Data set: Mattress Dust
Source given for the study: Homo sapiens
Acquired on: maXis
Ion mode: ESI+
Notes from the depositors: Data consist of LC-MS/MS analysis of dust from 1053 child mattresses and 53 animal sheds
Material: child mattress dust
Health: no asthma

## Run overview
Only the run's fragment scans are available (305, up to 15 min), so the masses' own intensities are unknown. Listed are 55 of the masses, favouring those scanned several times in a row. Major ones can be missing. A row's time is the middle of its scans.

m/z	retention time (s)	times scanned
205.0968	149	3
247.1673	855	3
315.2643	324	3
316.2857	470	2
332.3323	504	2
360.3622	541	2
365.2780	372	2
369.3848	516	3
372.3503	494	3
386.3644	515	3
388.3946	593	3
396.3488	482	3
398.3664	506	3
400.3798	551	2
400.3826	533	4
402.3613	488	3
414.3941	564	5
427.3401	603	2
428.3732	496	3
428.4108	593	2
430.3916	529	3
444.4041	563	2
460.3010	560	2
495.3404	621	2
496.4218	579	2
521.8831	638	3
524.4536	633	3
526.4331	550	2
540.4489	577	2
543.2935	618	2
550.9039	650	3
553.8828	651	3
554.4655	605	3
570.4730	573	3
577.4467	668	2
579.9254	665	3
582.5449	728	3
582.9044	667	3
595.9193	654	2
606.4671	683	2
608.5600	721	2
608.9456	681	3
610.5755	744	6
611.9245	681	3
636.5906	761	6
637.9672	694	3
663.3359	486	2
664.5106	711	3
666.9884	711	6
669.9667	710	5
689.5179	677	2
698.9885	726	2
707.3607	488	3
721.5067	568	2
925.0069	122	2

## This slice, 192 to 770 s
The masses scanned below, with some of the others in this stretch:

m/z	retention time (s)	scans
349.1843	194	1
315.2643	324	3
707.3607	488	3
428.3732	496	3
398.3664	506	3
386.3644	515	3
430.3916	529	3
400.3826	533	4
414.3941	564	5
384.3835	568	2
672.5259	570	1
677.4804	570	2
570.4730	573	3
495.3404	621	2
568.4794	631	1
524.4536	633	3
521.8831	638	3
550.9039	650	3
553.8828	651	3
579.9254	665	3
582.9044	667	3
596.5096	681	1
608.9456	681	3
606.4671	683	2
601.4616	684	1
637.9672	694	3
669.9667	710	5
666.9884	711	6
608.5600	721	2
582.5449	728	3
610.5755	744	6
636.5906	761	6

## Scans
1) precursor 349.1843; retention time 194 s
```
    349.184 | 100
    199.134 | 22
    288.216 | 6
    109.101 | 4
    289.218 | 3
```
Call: Likely heptaethylene glycol, OCCOCCOCCOCCOCCOCCOCCO (C14H30O8, [M+Na]+). This ion alone may not settle the call. (p = 0.86).
Annotated peaks:
349.184 precursor
199.134 C11H19O3+
109.101 C8H13+

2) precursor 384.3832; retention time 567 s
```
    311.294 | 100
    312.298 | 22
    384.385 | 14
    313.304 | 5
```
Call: The ion is C24H50NO2+. (p = 0.98). Class: Fatty Acyls.
Annotated peaks:
384.385 precursor
311.294 C20H39O2+

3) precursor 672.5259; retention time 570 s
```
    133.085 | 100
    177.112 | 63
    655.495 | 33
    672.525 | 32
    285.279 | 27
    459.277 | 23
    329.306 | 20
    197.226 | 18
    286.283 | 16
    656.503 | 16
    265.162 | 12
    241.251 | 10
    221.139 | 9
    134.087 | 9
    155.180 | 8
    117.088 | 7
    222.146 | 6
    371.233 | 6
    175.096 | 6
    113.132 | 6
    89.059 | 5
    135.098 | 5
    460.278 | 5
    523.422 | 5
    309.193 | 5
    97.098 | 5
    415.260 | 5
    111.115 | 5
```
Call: [M+NH4]+ of C34H70O11; a weak lead is CCCCCCCCCCCCCCOCCOCCOCCOCCOCCOCCOCCOCCOCCOCCO or something close to it. (p = 0.51).
Annotated peaks:
672.525 precursor
655.495 C34H71O11+
523.422 C28H59O8+
459.277 C20H43O11+
329.306 C20H41O3+
285.279 C18H37O2+
265.162 C12H25O6+
241.251 C16H33O+
221.139 C10H21O5+
197.226 C14H29+
177.112 C8H17O4+
175.096 C8H15O4+
155.180 C11H23+
133.085 C6H13O3+
113.132 C8H17+
89.059 C4H9O2+

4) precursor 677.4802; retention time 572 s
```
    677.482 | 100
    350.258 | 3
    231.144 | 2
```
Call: Appears at about the same time as scan 3, and the two masses fit one molecule, C34H70O11, as [M+NH4]+ there and [M+Na]+ here. That would make the ion C34H70NaO11+.

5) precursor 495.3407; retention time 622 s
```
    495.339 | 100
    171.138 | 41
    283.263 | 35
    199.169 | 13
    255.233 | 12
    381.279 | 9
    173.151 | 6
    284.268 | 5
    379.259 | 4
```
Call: Ranked ion formulas (unconfirmed): C27H47N2O6+ 0.24. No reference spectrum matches.

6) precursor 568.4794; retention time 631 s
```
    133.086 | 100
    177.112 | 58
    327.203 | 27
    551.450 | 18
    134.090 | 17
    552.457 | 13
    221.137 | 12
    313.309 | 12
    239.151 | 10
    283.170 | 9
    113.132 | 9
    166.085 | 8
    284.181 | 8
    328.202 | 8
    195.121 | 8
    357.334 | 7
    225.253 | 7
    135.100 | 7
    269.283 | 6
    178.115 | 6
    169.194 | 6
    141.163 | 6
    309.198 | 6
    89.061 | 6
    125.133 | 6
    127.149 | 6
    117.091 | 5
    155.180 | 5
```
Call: Likely formula C30H62O8 ([M+NH4]+, ion C30H66NO8+). (p = 0.98).
Chance of each structure for C30H62O8 [M+NH4]+:
0.48 CCCCCCCCCCCCCCCCOCCOCCOCCOCCOCCOCCOCCO
0.52 something else
Annotated peaks:
551.450 C30H63O8+
327.203 C14H31O8+
269.283 C18H37O+
195.121 C8H19O5+
169.194 C12H25+
166.085 C9H12NO2+
155.180 C11H23+
141.163 C10H21+
135.100 C6H15O3+
127.149 C9H19+
125.133 C9H17+
117.091 C6H13O2+
113.132 C8H17+

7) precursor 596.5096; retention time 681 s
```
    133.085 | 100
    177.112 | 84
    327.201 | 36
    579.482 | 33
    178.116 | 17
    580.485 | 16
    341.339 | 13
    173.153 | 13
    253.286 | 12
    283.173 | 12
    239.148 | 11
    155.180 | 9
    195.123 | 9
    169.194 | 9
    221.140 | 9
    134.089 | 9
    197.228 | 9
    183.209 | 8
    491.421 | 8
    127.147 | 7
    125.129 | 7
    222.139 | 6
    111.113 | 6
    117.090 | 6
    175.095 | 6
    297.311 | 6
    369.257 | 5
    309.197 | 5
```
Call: [M+NH4]+ of C32H66O8; a weak lead is CCCCCCCCCCCCCCCCCCOCCOCCOCCOCCOCCOCCOCCO or something close to it. (p = 0.51).
Annotated peaks:
579.482 C32H67O8+
327.201 C14H31O8+
283.173 C12H27O7+
253.286 C18H37+
239.148 C10H23O6+
197.228 C14H29+
195.123 C8H19O5+
183.209 C13H27+
175.095 C8H15O4+
173.153 C10H21O2+
169.194 C12H25+
155.180 C11H23+
127.147 C9H19+
117.090 C6H13O2+

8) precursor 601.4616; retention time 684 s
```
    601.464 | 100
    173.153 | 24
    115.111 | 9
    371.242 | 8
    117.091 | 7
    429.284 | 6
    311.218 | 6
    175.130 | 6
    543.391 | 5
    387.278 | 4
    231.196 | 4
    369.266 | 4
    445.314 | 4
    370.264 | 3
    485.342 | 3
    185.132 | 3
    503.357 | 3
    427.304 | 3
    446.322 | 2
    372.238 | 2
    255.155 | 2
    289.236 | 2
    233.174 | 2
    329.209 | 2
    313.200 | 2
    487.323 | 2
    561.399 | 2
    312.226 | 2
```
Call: Elutes with scan 7, and the two masses fit one molecule, C32H66O8, as [M+NH4]+ there and [M+Na]+ here. The ion is then C32H66NaO8+.
Annotated peaks:
601.464 precursor
543.391 C28H56NaO8+
503.357 C25H52NaO8+
487.323 C24H48NaO8+
485.342 C25H50NaO7+
445.314 C22H46NaO7+
429.284 C21H42NaO7+
427.304 C22H44NaO6+
371.242 C18H36NaO6+
311.218 C16H32NaO4+
289.236 C16H33O4+
255.155 C12H24NaO4+
233.174 C12H25O4+
231.196 C13H27O3+
185.132 C14H17+
173.153 C10H21O2+
117.091 C6H13O2+
115.111 C7H15O+

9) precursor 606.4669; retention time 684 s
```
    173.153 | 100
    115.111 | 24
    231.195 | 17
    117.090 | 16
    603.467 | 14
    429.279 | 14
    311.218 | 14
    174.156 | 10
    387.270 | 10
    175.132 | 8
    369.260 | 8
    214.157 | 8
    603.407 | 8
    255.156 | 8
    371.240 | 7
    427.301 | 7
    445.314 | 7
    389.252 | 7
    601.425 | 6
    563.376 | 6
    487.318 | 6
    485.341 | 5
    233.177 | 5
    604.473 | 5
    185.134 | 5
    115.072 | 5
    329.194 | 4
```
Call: Ranked ion formulas (unconfirmed): C36H64NO6+ 0.08. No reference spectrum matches.

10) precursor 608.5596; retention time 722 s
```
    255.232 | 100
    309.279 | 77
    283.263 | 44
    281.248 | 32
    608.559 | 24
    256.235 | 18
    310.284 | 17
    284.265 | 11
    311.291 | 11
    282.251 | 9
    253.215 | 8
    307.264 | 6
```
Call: Tentative composition C38H74NO4+. (p = 0.76).
Chance of each structure for C38H74NO4 [M]+:
0.20 CCCCCCCCC=CCCCCCCCC(=O)OCC[N+](C)(C)CCOC(=O)CCCCCCCCCCCCC (in silico)
0.80 something else
Annotated peaks:
608.559 precursor
311.291 C20H39O2+
309.279 C20H37O2+
307.264 C20H35O2+
283.263 C18H35O2+
281.248 C18H33O2+
255.232 C16H31O2+
253.215 C16H29O2+

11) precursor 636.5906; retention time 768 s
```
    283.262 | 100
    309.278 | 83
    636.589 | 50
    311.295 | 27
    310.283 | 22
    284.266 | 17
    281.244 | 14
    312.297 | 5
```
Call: Likely formula C40H78NO4 ([M]+, ion C40H78NO4+). (p = 0.87).
Chance of each structure for C40H78NO4 [M]+:
0.21 CCCCCCCCC=CCCCCCCCC(=O)OCC[N+](C)(C)CCOC(=O)CCCCCCCCCCCCCCC (in silico)
0.79 something else
Annotated peaks:
636.589 precursor
311.295 C20H39O2+
309.278 C20H37O2+
283.262 C18H35O2+

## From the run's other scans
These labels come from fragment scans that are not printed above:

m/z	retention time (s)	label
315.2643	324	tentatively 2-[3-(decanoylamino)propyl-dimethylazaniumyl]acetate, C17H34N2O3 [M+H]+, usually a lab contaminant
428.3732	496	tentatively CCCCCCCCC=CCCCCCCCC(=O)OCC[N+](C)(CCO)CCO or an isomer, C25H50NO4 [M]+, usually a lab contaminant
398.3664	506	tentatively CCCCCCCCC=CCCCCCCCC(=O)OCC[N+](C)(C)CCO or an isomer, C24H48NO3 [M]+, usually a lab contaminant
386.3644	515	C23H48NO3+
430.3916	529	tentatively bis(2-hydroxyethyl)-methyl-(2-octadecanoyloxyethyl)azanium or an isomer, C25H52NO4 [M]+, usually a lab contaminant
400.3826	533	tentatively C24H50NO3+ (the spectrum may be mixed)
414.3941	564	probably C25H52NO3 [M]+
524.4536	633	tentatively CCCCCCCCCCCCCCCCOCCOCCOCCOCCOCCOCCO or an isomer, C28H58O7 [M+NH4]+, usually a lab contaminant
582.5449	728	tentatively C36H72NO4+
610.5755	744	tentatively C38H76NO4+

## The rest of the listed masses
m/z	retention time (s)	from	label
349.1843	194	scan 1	likely heptaethylene glycol, C14H30O8 [M+Na]+, usually a lab contaminant
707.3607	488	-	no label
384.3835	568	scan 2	C24H50NO2+
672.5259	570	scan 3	tentatively CCCCCCCCCCCCCCOCCOCCOCCOCCOCCOCCOCCOCCOCCOCCO or an isomer, C34H70O11 [M+NH4]+, usually a lab contaminant
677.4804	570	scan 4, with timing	probably [M+Na]+ of the molecule that gives 672.5259 (C34H70O11), usually a lab contaminant
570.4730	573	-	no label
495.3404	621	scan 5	no label
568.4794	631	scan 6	probably C30H62O8 [M+NH4]+
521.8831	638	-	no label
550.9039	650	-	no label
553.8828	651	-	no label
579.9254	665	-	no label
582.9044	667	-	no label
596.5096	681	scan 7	tentatively CCCCCCCCCCCCCCCCCCOCCOCCOCCOCCOCCOCCOCCO or an isomer, C32H66O8 [M+NH4]+, usually a lab contaminant
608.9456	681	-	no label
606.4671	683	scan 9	no label
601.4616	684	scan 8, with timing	probably [M+Na]+ of the molecule that gives 596.5096 (tentatively CCCCCCCCCCCCCCCCCCOCCOCCOCCOCCOCCOCCOCCO or an isomer), usually a lab contaminant
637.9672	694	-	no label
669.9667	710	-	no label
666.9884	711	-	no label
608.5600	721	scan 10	tentatively C38H74NO4+
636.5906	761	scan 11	probably C40H78NO4 [M]+

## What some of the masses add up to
- At 570 s, 2 masses probably come from one molecule, tentatively CCCCCCCCCCCCCCOCCOCCOCCOCCOCCOCCOCCOCCOCCOCCO or an isomer (C34H70O11), usually a lab contaminant: 672.5259 [M+NH4]+ and 677.4804 [M+Na]+.
- At 681 s, 2 masses probably come from one molecule, tentatively CCCCCCCCCCCCCCCCCCOCCOCCOCCOCCOCCOCCOCCO or an isomer (C32H66O8), usually a lab contaminant: 596.5096 [M+NH4]+ and 601.4616 [M+Na]+.